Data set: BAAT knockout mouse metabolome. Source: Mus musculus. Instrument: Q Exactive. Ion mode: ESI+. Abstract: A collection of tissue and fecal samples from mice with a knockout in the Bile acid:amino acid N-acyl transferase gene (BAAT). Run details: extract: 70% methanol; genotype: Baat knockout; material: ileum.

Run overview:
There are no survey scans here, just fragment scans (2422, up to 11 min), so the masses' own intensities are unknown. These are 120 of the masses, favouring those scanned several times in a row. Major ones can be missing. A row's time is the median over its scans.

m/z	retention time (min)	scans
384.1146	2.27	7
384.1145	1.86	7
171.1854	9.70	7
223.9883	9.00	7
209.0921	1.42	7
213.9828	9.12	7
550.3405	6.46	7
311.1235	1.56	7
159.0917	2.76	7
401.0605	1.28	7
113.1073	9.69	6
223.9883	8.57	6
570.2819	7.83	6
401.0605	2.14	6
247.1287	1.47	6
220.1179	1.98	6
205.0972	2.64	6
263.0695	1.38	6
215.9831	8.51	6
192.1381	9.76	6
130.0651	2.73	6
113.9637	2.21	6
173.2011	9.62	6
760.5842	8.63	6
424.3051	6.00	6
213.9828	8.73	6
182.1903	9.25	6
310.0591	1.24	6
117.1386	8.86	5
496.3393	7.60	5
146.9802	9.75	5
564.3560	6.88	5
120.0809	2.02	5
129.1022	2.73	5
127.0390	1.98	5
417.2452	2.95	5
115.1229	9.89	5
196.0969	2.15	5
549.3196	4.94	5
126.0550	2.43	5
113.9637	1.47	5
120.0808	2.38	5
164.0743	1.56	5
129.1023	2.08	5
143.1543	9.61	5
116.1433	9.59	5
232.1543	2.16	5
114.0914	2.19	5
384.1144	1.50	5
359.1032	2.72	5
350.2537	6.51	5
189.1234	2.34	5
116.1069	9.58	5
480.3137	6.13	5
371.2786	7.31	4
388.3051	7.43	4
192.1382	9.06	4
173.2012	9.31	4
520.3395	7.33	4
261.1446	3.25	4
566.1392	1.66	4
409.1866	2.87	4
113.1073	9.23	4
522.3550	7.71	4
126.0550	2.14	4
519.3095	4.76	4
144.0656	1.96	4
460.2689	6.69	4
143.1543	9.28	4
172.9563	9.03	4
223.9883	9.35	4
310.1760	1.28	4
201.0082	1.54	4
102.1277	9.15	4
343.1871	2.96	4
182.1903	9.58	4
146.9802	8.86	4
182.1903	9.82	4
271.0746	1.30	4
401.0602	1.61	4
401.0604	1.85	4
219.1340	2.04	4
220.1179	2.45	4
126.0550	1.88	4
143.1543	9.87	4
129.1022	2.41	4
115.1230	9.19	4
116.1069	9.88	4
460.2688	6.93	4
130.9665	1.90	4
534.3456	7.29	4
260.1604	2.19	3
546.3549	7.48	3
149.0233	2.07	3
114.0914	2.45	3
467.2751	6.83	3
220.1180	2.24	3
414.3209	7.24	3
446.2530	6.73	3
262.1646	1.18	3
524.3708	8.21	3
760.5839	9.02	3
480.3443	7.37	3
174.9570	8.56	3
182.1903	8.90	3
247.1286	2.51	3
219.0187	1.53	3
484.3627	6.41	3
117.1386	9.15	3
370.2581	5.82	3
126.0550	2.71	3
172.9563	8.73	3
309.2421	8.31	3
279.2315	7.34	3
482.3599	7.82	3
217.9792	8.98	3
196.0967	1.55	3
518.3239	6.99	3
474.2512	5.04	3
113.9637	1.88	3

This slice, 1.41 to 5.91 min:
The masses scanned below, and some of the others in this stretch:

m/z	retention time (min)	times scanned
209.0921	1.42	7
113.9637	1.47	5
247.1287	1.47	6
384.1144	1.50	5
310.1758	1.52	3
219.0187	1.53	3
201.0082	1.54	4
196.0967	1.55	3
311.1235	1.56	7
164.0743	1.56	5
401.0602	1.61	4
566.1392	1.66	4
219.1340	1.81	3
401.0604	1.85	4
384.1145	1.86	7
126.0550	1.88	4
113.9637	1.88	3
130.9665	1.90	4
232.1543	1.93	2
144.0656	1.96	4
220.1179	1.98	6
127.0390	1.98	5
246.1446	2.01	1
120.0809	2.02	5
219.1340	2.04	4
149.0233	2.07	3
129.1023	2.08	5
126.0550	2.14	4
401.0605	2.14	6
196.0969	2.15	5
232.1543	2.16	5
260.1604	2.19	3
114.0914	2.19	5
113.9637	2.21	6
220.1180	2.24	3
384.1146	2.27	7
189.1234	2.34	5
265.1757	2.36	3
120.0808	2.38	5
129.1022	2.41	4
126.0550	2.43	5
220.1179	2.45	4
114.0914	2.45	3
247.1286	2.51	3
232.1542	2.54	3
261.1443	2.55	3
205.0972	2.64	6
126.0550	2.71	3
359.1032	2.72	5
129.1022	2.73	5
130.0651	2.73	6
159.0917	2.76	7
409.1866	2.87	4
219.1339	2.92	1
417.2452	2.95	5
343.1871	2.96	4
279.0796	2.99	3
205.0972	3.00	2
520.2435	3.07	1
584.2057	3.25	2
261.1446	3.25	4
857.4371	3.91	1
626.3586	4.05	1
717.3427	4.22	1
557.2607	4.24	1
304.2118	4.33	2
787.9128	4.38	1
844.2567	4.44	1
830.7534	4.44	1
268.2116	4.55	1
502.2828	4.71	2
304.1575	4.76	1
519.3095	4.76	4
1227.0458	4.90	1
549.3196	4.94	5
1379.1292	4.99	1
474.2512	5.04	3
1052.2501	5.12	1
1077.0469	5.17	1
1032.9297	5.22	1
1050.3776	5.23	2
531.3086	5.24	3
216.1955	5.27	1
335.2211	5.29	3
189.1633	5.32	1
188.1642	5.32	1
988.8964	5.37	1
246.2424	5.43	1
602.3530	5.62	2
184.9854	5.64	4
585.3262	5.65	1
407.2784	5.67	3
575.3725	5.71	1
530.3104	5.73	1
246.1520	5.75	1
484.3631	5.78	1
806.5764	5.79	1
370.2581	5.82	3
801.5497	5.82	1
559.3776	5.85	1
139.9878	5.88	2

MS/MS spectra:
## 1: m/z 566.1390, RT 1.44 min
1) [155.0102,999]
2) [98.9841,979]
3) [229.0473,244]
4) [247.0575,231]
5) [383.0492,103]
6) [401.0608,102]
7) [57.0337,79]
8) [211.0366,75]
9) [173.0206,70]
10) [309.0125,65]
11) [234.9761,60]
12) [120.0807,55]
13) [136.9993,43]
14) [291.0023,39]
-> Fragments with one fitting formula: 120.0807 C8H10N+, 57.0337 C3H5O+. No confident formula. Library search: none.

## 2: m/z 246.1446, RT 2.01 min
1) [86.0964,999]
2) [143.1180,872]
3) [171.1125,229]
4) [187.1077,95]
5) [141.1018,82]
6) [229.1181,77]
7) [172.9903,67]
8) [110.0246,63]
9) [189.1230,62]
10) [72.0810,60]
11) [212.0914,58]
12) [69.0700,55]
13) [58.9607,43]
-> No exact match. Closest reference: Gly-Ile, CCC(C)C(NC(=O)CN)C(=O)O ([M+H]+ 189.1234), shifted by +57.0215 (+C2H3NO). Likely C10H19N3O4, observed as [M+H]+. The scaffold is a hypothesis.
Peak formulas, by exact mass:
229.1181 C10H17N2O4+ (NH3 lost)
189.1230 C8H17N2O3+ (C2H3NO lost)
187.1077 C8H15N2O3+ (C2H5NO lost)
171.1125 C8H15N2O2+ (C2H5NO2 lost)
143.1180 C7H15N2O+
141.1018 C7H13N2O+
86.0964 C5H12N+
72.0810 C4H10N+
69.0700 C5H9+

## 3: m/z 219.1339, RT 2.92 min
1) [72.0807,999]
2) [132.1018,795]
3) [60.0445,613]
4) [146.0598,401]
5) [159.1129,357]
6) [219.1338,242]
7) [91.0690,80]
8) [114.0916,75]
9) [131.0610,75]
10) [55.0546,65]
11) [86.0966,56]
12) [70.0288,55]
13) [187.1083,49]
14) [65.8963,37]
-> Ion C9H19N2O4+, likely [M+H]+ of C9H18N2O4; structure open. (p = 0.99). Likely class: Carboxylic acids and derivatives.
Peak formulas, by exact mass:
219.1338 C9H19N2O4+ (precursor)
187.1083 C8H15N2O3+ (CH4O lost)
159.1129 C7H15N2O2+ (C2H4O2 lost)
132.1018 C6H14NO2+ (C3H5NO2 lost)
131.0610 C8H7N2+
114.0916 C6H12NO+
86.0966 C5H12N+
72.0807 C4H10N+
70.0288 C3H4NO+
60.0445 C2H6NO+
55.0546 C4H7+
Ranked candidates for C9H18N2O4 [M+H]+:
COC(=O)C(NC(=O)C(N)CO)C(C)C (in silico): 0.18
other: 0.82

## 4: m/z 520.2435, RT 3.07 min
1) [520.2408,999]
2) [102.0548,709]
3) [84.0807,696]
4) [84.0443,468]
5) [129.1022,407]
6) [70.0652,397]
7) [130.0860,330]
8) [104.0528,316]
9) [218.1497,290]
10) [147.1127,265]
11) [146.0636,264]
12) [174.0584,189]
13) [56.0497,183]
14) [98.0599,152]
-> Ion C21H38N5O8S+, likely [M+H]+ of C21H37N5O8S; structure open. (p = 0.97).
Peak formulas, by exact mass:
520.2408 C21H38N5O8S+ (precursor)
218.1497 C9H20N3O3+
174.0584 C7H12NO2S+
147.1127 C6H15N2O2+
146.0636 C6H12NOS+
130.0860 C6H12NO2+
129.1022 C6H13N2O+
104.0528 C4H10NS+
102.0548 C4H8NO2+
98.0599 C5H8NO+
84.0807 C5H10N+
84.0443 C4H6NO+
70.0652 C4H8N+
56.0497 C3H6N+
Ranked candidates for C21H37N5O8S [M+H]+:
CSCCC(NC(C)=O)C(=O)NC(CCC(=O)O)C(=O)NC(C)C(=O)NC(CCCCN)C(=O)O (in silico): 0.22
other: 0.78

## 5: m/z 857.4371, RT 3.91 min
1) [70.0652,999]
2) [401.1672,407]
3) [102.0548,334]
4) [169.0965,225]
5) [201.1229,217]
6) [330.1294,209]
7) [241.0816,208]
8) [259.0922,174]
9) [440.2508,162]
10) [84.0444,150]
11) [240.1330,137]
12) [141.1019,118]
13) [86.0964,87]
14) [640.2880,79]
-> Fragments with one fitting formula: 141.1019 C7H13N2O+, 102.0548 C4H8NO2+, 86.0964 C5H12N+, 84.0444 C4H6NO+, 70.0652 C4H8N+. Often a marker: 84.0444 (glutamate or glutamine fragment), 70.0652 (proline immonium); isomers are possible. No confident formula. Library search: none.

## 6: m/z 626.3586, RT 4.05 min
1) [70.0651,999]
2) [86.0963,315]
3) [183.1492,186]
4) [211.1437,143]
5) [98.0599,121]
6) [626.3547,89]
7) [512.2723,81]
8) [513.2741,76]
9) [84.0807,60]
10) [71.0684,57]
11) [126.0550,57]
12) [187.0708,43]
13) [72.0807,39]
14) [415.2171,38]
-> Ion C29H49N6O9+, likely [M+H]+ of C29H48N6O9; structure open. (p = 0.81) Likely class: Polypeptides. What was isolated is the M+1 isotope of that ion.

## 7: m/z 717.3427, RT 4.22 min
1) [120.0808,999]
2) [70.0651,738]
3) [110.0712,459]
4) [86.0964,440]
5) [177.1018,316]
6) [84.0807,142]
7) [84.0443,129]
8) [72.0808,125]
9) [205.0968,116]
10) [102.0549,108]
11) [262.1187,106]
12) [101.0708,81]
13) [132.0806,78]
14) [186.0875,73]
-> Tentative composition C32H50N6NaO11+. Another ion of the same compound would help confirm this. (p = 0.56).
Peak formulas, by exact mass:
262.1187 C13H16N3O3+
205.0968 C11H13N2O2+
186.0875 C7H12N3O3+
177.1018 C10H13N2O+
132.0806 C9H10N+
120.0808 C8H10N+
110.0712 C5H8N3+
102.0549 C4H8NO2+
101.0708 C4H9N2O+
86.0964 C5H12N+
84.0807 C5H10N+
84.0443 C4H6NO+
72.0808 C4H10N+
70.0651 C4H8N+

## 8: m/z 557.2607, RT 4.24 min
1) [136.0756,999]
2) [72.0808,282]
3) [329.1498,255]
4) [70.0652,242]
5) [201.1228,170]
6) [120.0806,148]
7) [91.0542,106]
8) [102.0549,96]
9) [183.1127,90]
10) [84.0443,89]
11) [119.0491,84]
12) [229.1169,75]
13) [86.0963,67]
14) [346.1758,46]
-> Ion C28H37N4O8+, likely [M+H]+ of C28H36N4O8; structure open. (p = 0.97). Likely class: Polypeptides.
Peak formulas, by exact mass:
346.1758 C18H24N3O4+
329.1498 C18H21N2O4+
201.1228 C9H17N2O3+
183.1127 C9H15N2O2+
136.0756 C8H10NO+
120.0806 C8H10N+
119.0491 C8H7O+
102.0549 C4H8NO2+
91.0542 C7H7+
86.0963 C5H12N+
84.0443 C4H6NO+
72.0808 C4H10N+
70.0652 C4H8N+
Ranked candidates for C28H36N4O8 [M+H]+:
CC(C)C(NC(=O)C(N)CCC(=O)O)C(=O)NC(Cc1ccc(O)cc1)C(=O)NC(Cc1ccccc1)C(=O)O (in silico): 0.20
other: 0.80

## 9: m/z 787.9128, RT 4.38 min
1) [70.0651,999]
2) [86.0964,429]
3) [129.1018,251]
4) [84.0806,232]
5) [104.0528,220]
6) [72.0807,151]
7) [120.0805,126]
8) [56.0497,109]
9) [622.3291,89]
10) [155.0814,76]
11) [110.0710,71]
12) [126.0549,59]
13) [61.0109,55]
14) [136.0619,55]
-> Fragments with one fitting formula: 155.0814 C7H11N2O2+, 136.0619 C5H6N5+, 129.1018 C6H13N2O+, 126.0549 C6H8NO2+, 120.0805 C8H10N+, 110.0710 C5H8N3+, 86.0964 C5H12N+, 84.0806 C5H10N+, 72.0807 C4H10N+, 70.0651 C4H8N+, 56.0497 C3H6N+. Often a marker: 86.0964 (leucine or isoleucine immonium), 84.0806 (lysine or pipecolate immonium), 70.0651 (proline immonium); isomers are possible. No confident formula. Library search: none.

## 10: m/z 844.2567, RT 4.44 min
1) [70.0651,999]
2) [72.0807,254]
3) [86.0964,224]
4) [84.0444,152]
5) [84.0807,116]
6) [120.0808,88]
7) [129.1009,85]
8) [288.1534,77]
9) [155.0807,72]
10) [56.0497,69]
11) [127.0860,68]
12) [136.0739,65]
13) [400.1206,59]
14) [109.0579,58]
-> Fragments with one fitting formula: 120.0808 C8H10N+, 86.0964 C5H12N+, 84.0807 C5H10N+, 84.0444 C4H6NO+, 72.0807 C4H10N+, 70.0651 C4H8N+, 56.0497 C3H6N+. Often a marker: 86.0964 (leucine or isoleucine immonium), 84.0444 (glutamate or glutamine fragment), 70.0651 (proline immonium); isomers are possible. No confident formula. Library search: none.

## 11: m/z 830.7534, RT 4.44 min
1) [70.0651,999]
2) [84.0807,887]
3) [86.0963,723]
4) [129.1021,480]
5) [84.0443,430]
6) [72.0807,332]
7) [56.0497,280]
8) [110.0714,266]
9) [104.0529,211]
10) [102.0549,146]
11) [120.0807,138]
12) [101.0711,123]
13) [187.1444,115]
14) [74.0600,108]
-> Fragments with one fitting formula: 129.1021 C6H13N2O+, 120.0807 C8H10N+, 110.0714 C5H8N3+, 102.0549 C4H8NO2+, 101.0711 C4H9N2O+, 86.0963 C5H12N+, 84.0807 C5H10N+, 84.0443 C4H6NO+, 74.0600 C3H8NO+, 72.0807 C4H10N+, 70.0651 C4H8N+, 56.0497 C3H6N+. Often a marker: 110.0714 (histidine immonium), 86.0963 (leucine or isoleucine immonium), 84.0807 (lysine or pipecolate immonium); isomers are possible. No confident formula. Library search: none.

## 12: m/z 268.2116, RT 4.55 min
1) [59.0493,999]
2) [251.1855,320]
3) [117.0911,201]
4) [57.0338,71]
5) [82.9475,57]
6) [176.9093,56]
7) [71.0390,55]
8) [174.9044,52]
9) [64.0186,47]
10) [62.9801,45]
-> Ion C12H30NO5+, likely [M+NH4]+ of C12H26O5; structure open. (p = 0.96).
Peak formulas, by exact mass:
251.1855 C12H27O5+ (NH3 lost)
117.0911 C6H13O2+
59.0493 C3H7O+
57.0338 C3H5O+
Ranked candidates for C12H26O5 [M+NH4]+:
3-[3-[3-(3-hydroxypropoxy)propoxy]propoxy]propan-1-ol, OCCCOCCCOCCCOCCCO: 0.48
Tetrapropylene glycol, CC(O)COC(C)COC(C)COC(C)CO: 0.23
other: 0.29

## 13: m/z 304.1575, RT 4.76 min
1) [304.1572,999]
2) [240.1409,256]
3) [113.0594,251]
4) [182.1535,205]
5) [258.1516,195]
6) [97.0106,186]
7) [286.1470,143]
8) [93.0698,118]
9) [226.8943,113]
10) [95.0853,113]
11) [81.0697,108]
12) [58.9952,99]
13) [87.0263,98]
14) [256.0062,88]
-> Ion C14H26NO4S+, likely [M+H]+ of C14H25NO4S; structure open. (p = 0.81).
Peak formulas, by exact mass:
304.1572 C14H26NO4S+ (precursor)
286.1470 C14H24NO3S+ (H2O lost)
258.1516 C13H24NO2S+ (CH2O2 lost)
240.1409 C13H22NOS+ (CH2O2 + H2O lost)
182.1535 C11H20NO+
113.0594 C6H9O2+
97.0106 C5H5S+
95.0853 C7H11+
93.0698 C7H9+
87.0263 C4H7S+
81.0697 C6H9+
58.9952 C2H3S+
Ranked candidates for C14H25NO4S [M+H]+:
O=C(O)CCCCCCCCCC1NC(C(=O)O)CS1 (in silico): 0.20
other: 0.80

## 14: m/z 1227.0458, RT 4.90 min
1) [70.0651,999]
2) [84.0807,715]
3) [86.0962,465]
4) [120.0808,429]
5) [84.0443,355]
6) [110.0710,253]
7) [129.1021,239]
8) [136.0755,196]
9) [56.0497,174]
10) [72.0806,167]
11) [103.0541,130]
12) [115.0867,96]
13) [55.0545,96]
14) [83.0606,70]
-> Fragments with one fitting formula: 136.0755 C8H10NO+, 129.1021 C6H13N2O+, 120.0808 C8H10N+, 115.0867 C5H11N2O+, 110.0710 C5H8N3+, 103.0541 C8H7+, 86.0962 C5H12N+, 84.0807 C5H10N+, 84.0443 C4H6NO+, 83.0606 C4H7N2+, 72.0806 C4H10N+, 70.0651 C4H8N+, 56.0497 C3H6N+, 55.0545 C4H7+. Often a marker: 136.0755 (tyrosine immonium), 120.0808 (phenylalanine immonium), 110.0710 (histidine immonium); isomers are possible. No confident formula. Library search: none.

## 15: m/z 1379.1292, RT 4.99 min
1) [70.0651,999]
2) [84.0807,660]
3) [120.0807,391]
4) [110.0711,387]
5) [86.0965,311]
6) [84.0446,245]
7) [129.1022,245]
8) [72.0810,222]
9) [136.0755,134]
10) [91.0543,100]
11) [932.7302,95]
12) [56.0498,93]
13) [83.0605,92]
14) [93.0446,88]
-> Fragments with one fitting formula: 136.0755 C8H10NO+, 129.1022 C6H13N2O+, 120.0807 C8H10N+, 110.0711 C5H8N3+, 93.0446 C5H5N2+, 91.0543 C7H7+, 86.0965 C5H12N+, 84.0807 C5H10N+, 84.0446 C4H6NO+, 83.0605 C4H7N2+, 72.0810 C4H10N+, 70.0651 C4H8N+, 56.0498 C3H6N+. Often a marker: 120.0807 (phenylalanine immonium), 110.0711 (histidine immonium), 86.0965 (leucine or isoleucine immonium); isomers are possible. No confident formula. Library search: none.

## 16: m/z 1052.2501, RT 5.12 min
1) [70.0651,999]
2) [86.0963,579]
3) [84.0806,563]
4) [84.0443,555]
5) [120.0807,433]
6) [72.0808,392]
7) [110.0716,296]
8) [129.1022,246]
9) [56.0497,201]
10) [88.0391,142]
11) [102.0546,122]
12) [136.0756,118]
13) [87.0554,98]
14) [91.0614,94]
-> Fragments with one fitting formula: 136.0756 C8H10NO+, 129.1022 C6H13N2O+, 120.0807 C8H10N+, 110.0716 C5H8N3+, 102.0546 C4H8NO2+, 88.0391 C3H6NO2+, 87.0554 C3H7N2O+, 86.0963 C5H12N+, 84.0806 C5H10N+, 84.0443 C4H6NO+, 72.0808 C4H10N+, 70.0651 C4H8N+, 56.0497 C3H6N+. Often a marker: 120.0807 (phenylalanine immonium), 110.0716 (histidine immonium), 86.0963 (leucine or isoleucine immonium); isomers are possible. No confident formula. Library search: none.

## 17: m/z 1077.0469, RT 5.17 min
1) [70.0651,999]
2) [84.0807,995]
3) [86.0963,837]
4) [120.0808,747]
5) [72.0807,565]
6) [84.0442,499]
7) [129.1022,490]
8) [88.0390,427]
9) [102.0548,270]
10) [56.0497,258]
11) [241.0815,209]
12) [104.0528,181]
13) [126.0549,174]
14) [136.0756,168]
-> Fragments with one fitting formula: 136.0756 C8H10NO+, 129.1022 C6H13N2O+, 126.0549 C6H8NO2+, 120.0808 C8H10N+, 102.0548 C4H8NO2+, 88.0390 C3H6NO2+, 86.0963 C5H12N+, 84.0807 C5H10N+, 84.0442 C4H6NO+, 72.0807 C4H10N+, 70.0651 C4H8N+, 56.0497 C3H6N+. Often a marker: 136.0756 (tyrosine immonium), 120.0808 (phenylalanine immonium), 86.0963 (leucine or isoleucine immonium); isomers are possible. No confident formula. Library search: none.

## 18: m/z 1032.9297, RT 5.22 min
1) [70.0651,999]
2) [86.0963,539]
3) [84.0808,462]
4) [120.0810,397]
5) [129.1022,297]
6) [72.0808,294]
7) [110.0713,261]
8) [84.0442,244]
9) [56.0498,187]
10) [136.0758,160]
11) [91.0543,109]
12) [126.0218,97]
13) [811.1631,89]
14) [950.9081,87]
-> Fragments with one fitting formula: 136.0758 C8H10NO+, 129.1022 C6H13N2O+, 120.0810 C8H10N+, 110.0713 C5H8N3+, 91.0543 C7H7+, 86.0963 C5H12N+, 84.0808 C5H10N+, 84.0442 C4H6NO+, 72.0808 C4H10N+, 70.0651 C4H8N+, 56.0498 C3H6N+. Often a marker: 136.0758 (tyrosine immonium), 120.0810 (phenylalanine immonium), 110.0713 (histidine immonium); isomers are possible. No confident formula. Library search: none.

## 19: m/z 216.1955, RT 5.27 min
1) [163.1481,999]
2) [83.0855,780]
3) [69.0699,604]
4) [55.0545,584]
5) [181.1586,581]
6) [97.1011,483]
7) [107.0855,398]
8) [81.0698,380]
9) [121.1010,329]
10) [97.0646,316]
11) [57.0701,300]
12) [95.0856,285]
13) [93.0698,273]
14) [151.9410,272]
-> Ion formula C12H26NO2+; adduct and structure open. (p = 1.00).
Peak formulas, by exact mass:
181.1586 C12H21O+ (H2O + NH3 lost)
163.1481 C12H19+ (2 H2O + NH3 lost)
121.1010 C9H13+
107.0855 C8H11+
97.1011 C7H13+
97.0646 C6H9O+
95.0856 C7H11+
93.0698 C7H9+
83.0855 C6H11+
81.0698 C6H9+
69.0699 C5H9+
57.0701 C4H9+
55.0545 C4H7+

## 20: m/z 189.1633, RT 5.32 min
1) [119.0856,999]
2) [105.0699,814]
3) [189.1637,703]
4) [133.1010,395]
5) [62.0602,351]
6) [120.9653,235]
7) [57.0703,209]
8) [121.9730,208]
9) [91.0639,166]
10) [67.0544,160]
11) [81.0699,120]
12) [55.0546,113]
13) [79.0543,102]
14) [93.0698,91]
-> Ion formula C14H21+; adduct and structure open. (p = 1.00).
Peak formulas, by exact mass:
189.1637 C14H21+ (precursor)
133.1010 C10H13+ (C4H8 lost)
119.0856 C9H11+ (C5H10 lost)
105.0699 C8H9+ (C6H12 lost)
93.0698 C7H9+ (C7H12 lost)
81.0699 C6H9+
79.0543 C6H7+
67.0544 C5H7+
57.0703 C4H9+
55.0546 C4H7+
Ranked candidates for C14H22O [M+H-H2O]+:
C=CC=CC=CC=CC(O)CCCCC (in silico): 0.07
other: 0.93

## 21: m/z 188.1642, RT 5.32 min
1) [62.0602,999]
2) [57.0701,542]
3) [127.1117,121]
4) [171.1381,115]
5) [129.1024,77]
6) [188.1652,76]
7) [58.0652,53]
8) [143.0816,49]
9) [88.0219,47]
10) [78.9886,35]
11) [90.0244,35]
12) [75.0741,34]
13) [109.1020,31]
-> Ion formula C10H22NO2+; adduct and structure open. (p = 1.00).
Peak formulas, by exact mass:
188.1652 C10H22NO2+ (precursor)
171.1381 C10H19O2+ (NH3 lost)
127.1117 C8H15O+ (C2H7NO lost)
62.0602 C2H8NO+
58.0652 C3H8N+
57.0701 C4H9+

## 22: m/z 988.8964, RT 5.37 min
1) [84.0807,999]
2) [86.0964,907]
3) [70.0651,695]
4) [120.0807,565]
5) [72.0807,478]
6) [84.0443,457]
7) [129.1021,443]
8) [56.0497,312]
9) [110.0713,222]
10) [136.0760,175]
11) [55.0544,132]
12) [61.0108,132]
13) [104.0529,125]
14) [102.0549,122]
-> Fragments with one fitting formula: 136.0760 C8H10NO+, 129.1021 C6H13N2O+, 120.0807 C8H10N+, 110.0713 C5H8N3+, 102.0549 C4H8NO2+, 86.0964 C5H12N+, 84.0807 C5H10N+, 84.0443 C4H6NO+, 72.0807 C4H10N+, 70.0651 C4H8N+, 56.0497 C3H6N+, 55.0544 C4H7+. Often a marker: 136.0760 (tyrosine immonium), 120.0807 (phenylalanine immonium), 110.0713 (histidine immonium); isomers are possible. No confident formula. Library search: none.

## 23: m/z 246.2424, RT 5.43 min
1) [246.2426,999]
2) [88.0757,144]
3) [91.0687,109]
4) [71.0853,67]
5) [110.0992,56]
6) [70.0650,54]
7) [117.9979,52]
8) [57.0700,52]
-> Ion formula C14H32NO2+; adduct and structure open. (p = 1.00).
Peak formulas, by exact mass:
246.2426 C14H32NO2+ (precursor)
88.0757 C4H10NO+
71.0853 C5H11+
70.0650 C4H8N+
57.0700 C4H9+

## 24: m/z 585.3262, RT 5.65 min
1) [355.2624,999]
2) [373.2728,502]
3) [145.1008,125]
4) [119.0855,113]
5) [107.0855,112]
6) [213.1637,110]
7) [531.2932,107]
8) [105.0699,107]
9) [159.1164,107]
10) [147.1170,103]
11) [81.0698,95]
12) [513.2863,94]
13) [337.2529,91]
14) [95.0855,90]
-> [M+H]+ of C30H48O11; probably Cholic acid glucuronide, CC(CCC(=O)O)C1CCC2C3C(O)CC4CC(OC5OC(C(=O)O)C(O)C(O)C5O)CCC4(C)C3CC(O)C12C or a near isomer. (p = 0.87).
Peak formulas, by exact mass:
531.2932 C30H43O8+ (3 H2O lost)
373.2728 C24H37O3+
355.2624 C24H35O2+
213.1637 C16H21+
159.1164 C12H15+
147.1170 C11H15+
145.1008 C11H13+
119.0855 C9H11+
107.0855 C8H11+
105.0699 C8H9+
95.0855 C7H11+
81.0698 C6H9+

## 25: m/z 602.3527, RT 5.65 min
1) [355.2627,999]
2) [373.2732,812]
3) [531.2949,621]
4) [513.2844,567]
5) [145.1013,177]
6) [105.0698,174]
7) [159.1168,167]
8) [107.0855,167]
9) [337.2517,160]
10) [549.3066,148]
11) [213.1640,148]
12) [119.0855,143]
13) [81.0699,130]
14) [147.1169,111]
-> Elutes with scan 24, and the two masses fit one molecule, C30H48O11, as [M+H]+ there and [M+NH4]+ here. That would make the ion C30H52NO11+.
Peak formulas, by exact mass:
549.3066 C30H45O9+ (2 H2O + NH3 lost)
531.2949 C30H43O8+
513.2844 C30H41O7+
373.2732 C24H37O3+
213.1640 C16H21+
159.1168 C12H15+
147.1169 C11H15+
145.1013 C11H13+
119.0855 C9H11+
107.0855 C8H11+
105.0698 C8H9+
81.0699 C6H9+

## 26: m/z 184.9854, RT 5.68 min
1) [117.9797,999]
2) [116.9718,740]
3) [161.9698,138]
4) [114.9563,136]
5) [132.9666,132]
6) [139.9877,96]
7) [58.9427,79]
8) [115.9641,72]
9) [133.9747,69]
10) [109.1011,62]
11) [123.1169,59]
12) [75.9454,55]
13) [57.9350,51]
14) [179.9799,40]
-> Likely inorganic or metal-containing ion. (p = 0.80)

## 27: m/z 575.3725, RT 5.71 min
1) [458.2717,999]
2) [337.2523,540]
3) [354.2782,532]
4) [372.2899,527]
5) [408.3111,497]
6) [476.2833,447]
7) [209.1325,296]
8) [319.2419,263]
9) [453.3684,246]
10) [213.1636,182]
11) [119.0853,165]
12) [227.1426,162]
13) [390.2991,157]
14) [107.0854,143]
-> Ion C29H55N2O7S+, likely [M+NH4]+ of C29H51NO7S; structure open. This scan alone may not settle the call. (p = 0.76).
Peak formulas, by exact mass:
476.2833 C27H42NO4S+
458.2717 C27H40NO3S+
453.3684 C26H49N2O4+
408.3111 C24H42NO4+
390.2991 C24H40NO3+
337.2523 C16H37N2O3S+
319.2419 C16H35N2O2S+
227.1426 C16H19O+
213.1636 C16H21+
119.0853 C9H11+
107.0854 C8H11+
Ranked candidates for C29H51NO7S [M+NH4]+:
CC(CCCC(C)C1CCC2C3C(O)CC4CC(O)CCC4(C)C3CC(O)C12C)C(=O)NCCS(=O)(=O)O: 0.19
other: 0.81

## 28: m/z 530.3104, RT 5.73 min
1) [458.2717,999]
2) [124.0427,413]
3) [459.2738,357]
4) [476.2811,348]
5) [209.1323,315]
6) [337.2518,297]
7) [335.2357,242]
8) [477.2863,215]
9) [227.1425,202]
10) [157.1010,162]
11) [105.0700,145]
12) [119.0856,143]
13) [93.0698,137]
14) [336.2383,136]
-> Level 4: C29H38F3N5O | [M+H]+.
Peak formulas, by exact mass:
458.2717 C25H34F2N5O+ (C4H5F lost)
337.2518 C24H33O+
335.2357 C24H31O+
227.1425 C16H19O+
209.1323 C16H17+
157.1010 C12H13+
119.0856 C9H11+
93.0698 C7H9+

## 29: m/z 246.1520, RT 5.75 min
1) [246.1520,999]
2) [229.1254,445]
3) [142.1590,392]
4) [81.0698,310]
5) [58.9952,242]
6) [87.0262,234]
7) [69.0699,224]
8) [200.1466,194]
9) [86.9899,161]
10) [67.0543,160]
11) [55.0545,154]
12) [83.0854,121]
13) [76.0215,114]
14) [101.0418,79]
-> Likely 2-octyl-1,3-thiazolidine-4-carboxylic acid, CCCCCCCCC1NC(C(=O)O)CS1 (C12H23NO2S, [M+H]+). (p = 0.70).
Peak formulas, by exact mass:
246.1520 C12H24NO2S+ (precursor)
229.1254 C12H21O2S+ (NH3 lost)
200.1466 C11H22NS+ (CH2O2 lost)
142.1590 C9H20N+
101.0418 C5H9S+
87.0262 C4H7S+
86.9899 C3H3OS+
83.0854 C6H11+
81.0698 C6H9+
76.0215 C2H6NS+
69.0699 C5H9+
67.0543 C5H7+
58.9952 C2H3S+
55.0545 C4H7+
Ranked candidates for C12H23NO2S [M+H]+:
2-octyl-1,3-thiazolidine-4-carboxylic acid, CCCCCCCCC1NC(C(=O)O)CS1: 0.70
other: 0.30

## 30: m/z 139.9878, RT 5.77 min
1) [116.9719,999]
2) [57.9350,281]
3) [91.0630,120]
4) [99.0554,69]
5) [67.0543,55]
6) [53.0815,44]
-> No confident formula. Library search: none.

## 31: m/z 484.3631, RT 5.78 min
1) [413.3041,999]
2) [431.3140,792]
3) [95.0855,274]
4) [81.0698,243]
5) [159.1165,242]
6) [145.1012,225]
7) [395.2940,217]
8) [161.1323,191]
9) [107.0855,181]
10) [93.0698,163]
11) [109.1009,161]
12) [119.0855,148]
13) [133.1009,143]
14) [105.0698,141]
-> Ion C27H50NO6+, likely [M+NH4]+ of C27H46O6; structure open. (p = 0.95).
Peak formulas, by exact mass:
431.3140 C27H43O4+ (2 H2O + NH3 lost)
413.3041 C27H41O3+
395.2940 C27H39O2+
161.1323 C12H17+
159.1165 C12H15+
145.1012 C11H13+
133.1009 C10H13+
119.0855 C9H11+
109.1009 C8H13+
107.0855 C8H11+
105.0698 C8H9+
95.0855 C7H11+
93.0698 C7H9+
81.0698 C6H9+
Ranked candidates for C27H46O6 [M+NH4]+:
CC(CCC(O)C(C)C(=O)O)C1CCC2C3C(O)CC4CC(O)CCC4(C)C3CC(O)C12C: 0.09
CC(CCCC(CO)C(=O)O)C1CCC2C3C(O)CC4CC(O)CCC4(C)C3CC(O)C12C: 0.08
CC(CCCC(C)C1CCC2C3C(O)CC4CC(O)CC(O)C4(C)C3CC(O)C12C)C(=O)O: 0.03
other: 0.80

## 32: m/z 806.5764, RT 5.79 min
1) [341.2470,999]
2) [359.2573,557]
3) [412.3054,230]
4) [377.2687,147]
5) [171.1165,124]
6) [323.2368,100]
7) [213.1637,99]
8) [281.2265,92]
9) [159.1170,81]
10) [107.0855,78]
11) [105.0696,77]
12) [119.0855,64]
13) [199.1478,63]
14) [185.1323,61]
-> Fragments with one fitting formula: 171.1165 C13H15+, 159.1170 C12H15+, 119.0855 C9H11+, 107.0855 C8H11+, 105.0696 C8H9+. No confident formula. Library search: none.

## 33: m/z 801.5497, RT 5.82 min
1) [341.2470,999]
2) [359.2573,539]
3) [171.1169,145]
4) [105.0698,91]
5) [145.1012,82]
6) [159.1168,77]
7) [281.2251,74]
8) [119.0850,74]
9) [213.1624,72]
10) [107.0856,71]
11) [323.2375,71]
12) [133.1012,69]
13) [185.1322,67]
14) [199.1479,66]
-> Fragments with one fitting formula: 171.1169 C13H15+, 159.1168 C12H15+, 145.1012 C11H13+, 133.1012 C10H13+, 119.0850 C9H11+, 107.0856 C8H11+, 105.0698 C8H9+. No confident formula. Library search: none.

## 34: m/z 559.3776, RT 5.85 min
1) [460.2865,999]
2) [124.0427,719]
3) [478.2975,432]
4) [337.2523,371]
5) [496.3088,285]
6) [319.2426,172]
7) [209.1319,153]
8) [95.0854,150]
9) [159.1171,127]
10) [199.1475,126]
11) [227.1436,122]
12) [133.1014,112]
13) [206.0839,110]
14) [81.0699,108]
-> Ion C29H55N2O6S+, likely [M+NH4]+ of C29H51NO6S; structure open. (p = 0.88). Likely class: Steroids and steroid derivatives.
Peak formulas, by exact mass:
496.3088 C27H46NO5S+
478.2975 C27H44NO4S+
460.2865 C27H42NO3S+
337.2523 C16H37N2O3S+
227.1436 C16H19O+
206.0839 C8H16NO3S+
199.1475 C15H19+
159.1171 C12H15+
133.1014 C10H13+
124.0427 C3H10NO2S+
95.0854 C7H11+
81.0699 C6H9+

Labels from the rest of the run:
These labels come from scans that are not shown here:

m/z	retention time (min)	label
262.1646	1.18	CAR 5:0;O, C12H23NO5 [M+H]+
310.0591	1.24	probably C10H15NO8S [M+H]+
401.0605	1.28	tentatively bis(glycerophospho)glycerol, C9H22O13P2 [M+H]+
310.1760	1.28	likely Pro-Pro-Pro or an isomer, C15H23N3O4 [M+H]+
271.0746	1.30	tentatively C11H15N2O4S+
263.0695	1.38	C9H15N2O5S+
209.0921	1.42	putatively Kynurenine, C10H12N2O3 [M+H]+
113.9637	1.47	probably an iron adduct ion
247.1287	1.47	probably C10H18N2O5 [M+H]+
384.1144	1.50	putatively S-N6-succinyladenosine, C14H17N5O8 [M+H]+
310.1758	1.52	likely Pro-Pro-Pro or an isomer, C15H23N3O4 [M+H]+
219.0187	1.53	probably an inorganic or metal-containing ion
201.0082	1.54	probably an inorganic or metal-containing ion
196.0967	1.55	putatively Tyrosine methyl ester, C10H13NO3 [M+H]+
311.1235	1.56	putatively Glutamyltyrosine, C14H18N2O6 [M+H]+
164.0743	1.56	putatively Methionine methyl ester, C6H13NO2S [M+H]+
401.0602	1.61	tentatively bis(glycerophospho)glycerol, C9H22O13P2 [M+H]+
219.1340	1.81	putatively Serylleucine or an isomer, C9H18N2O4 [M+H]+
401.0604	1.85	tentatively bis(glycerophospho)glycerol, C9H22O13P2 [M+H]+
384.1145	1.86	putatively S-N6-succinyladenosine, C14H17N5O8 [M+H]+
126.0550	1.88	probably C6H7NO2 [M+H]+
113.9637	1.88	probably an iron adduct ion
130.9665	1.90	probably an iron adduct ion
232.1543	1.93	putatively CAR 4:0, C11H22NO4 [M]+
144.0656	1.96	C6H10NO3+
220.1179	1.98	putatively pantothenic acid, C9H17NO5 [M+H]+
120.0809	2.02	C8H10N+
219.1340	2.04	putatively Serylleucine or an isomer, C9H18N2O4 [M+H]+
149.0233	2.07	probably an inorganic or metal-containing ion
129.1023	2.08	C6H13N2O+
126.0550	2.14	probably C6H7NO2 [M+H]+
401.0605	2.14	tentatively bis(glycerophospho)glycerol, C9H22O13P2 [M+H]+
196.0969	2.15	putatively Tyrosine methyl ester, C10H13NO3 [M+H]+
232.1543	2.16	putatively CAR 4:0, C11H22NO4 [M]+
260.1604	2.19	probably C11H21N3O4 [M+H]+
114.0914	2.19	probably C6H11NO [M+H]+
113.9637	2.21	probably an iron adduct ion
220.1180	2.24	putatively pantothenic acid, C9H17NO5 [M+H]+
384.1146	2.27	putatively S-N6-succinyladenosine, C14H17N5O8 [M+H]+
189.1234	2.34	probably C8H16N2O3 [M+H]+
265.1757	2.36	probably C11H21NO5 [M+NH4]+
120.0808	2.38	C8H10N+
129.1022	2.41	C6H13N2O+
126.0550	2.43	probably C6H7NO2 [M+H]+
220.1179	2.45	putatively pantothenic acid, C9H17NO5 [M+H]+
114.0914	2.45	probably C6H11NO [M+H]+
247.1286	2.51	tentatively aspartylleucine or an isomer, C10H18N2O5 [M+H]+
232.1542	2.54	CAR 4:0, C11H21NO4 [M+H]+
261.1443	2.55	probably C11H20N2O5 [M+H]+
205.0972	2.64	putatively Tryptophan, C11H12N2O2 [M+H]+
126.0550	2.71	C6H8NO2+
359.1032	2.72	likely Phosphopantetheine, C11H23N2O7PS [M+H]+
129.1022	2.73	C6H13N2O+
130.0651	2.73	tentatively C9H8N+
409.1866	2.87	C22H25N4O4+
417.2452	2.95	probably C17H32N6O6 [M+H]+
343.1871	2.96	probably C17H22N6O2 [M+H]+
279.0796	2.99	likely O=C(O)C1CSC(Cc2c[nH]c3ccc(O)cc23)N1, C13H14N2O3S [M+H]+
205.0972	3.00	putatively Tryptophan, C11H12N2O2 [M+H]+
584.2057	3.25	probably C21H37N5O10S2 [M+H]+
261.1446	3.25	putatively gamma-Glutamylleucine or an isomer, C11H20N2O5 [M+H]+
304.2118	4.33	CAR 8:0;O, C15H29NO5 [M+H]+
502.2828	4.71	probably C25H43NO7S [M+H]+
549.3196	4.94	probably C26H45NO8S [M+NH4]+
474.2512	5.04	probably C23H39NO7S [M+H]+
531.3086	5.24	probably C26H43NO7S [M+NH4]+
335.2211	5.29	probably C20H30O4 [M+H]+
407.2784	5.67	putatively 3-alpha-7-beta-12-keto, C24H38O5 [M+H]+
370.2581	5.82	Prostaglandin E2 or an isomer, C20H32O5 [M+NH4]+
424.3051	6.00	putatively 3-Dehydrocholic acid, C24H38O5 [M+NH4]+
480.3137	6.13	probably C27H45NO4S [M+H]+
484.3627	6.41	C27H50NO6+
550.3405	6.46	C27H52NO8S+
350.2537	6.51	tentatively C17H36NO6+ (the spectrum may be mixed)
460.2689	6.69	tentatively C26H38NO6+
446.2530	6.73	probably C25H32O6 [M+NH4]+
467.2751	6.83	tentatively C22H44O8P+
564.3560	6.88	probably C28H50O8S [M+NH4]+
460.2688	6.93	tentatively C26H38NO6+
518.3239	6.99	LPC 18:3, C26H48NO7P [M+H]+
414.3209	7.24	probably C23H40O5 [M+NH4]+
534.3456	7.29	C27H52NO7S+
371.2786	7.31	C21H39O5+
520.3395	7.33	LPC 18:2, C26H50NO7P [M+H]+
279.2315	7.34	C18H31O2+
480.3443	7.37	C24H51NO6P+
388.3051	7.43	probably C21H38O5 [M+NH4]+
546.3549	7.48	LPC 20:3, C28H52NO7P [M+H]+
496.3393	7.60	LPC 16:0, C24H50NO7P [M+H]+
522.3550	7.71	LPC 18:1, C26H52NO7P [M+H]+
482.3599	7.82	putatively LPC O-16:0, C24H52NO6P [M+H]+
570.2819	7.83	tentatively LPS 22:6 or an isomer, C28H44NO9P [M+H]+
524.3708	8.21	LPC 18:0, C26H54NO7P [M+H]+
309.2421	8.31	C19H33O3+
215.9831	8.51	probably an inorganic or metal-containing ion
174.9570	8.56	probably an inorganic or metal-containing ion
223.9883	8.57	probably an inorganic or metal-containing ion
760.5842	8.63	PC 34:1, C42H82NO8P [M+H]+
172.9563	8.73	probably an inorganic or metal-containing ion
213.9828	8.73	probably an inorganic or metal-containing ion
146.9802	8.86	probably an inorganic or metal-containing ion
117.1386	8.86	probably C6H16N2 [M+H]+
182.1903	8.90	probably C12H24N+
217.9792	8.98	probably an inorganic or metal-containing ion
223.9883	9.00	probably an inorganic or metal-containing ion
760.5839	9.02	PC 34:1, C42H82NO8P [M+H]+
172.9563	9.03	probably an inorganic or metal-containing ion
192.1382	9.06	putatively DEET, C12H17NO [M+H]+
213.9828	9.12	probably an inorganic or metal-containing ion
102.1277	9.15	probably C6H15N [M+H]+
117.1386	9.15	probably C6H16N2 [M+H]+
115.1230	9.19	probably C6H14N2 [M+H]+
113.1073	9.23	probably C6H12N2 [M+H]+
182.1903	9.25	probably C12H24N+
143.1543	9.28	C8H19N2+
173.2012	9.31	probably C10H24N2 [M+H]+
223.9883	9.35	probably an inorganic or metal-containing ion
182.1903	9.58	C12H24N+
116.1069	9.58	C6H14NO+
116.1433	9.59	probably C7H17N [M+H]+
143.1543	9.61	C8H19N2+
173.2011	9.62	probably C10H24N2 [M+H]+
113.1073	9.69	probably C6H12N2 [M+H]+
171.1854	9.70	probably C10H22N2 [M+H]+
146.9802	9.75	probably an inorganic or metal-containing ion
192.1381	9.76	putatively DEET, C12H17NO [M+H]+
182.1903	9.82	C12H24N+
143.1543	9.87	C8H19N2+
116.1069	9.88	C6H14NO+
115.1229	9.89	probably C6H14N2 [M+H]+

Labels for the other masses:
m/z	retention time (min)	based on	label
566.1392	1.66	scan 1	unknown
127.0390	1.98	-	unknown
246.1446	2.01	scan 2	probably C10H19N3O4 [M+H]+
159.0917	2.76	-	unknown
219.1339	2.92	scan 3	probably C9H18N2O4 [M+H]+
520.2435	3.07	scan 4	probably C21H37N5O8S [M+H]+
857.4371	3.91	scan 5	unknown
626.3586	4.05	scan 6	perhaps an isotope peak of C29H49N6O9+
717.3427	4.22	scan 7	tentatively C32H50N6NaO11+
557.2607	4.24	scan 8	probably C28H36N4O8 [M+H]+
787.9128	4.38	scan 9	unknown
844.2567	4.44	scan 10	unknown
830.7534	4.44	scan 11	unknown
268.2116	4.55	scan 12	probably C12H26O5 [M+NH4]+
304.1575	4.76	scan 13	probably C14H25NO4S [M+H]+
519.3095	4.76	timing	probably [M+NH4]+ of the molecule that gives 502.2828 (C25H43NO7S)
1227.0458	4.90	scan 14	unknown
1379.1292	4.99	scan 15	unknown
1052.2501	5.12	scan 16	unknown
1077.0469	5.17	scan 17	unknown
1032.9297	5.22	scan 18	unknown
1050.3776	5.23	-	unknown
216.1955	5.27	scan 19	C12H26NO2+
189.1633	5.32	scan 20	C14H21+
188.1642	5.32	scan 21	C10H22NO2+
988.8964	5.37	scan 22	unknown
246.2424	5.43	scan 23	C14H32NO2+
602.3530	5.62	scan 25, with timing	probably [M+NH4]+ of the molecule that gives 585.3262 (likely Cholic acid glucuronide or an isomer)
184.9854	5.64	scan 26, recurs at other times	probably an inorganic or metal-containing ion (perhaps background, or a peak's tail)
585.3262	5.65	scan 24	likely Cholic acid glucuronide or an isomer, C30H48O11 [M+H]+
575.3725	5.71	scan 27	probably C29H51NO7S [M+NH4]+
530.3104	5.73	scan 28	probably C29H38F3N5O [M+H]+
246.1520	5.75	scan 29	likely 2-octyl-1,3-thiazolidine-4-carboxylic acid, C12H23NO2S [M+H]+
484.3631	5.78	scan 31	probably C27H46O6 [M+NH4]+
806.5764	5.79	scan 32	unknown
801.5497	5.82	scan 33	unknown
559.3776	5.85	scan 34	probably C29H51NO6S [M+NH4]+
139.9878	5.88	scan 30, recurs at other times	unknown (perhaps background, or a peak's tail)

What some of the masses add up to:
- At 4.71 min, 2 masses probably come from one molecule, C25H43NO7S: 502.2828 [M+H]+ and 519.3095 [M+NH4]+.
- At 5.65 min, 2 masses probably come from one molecule, likely Cholic acid glucuronide or an isomer (C30H48O11): 585.3262 [M+H]+ and 602.3530 [M+NH4]+.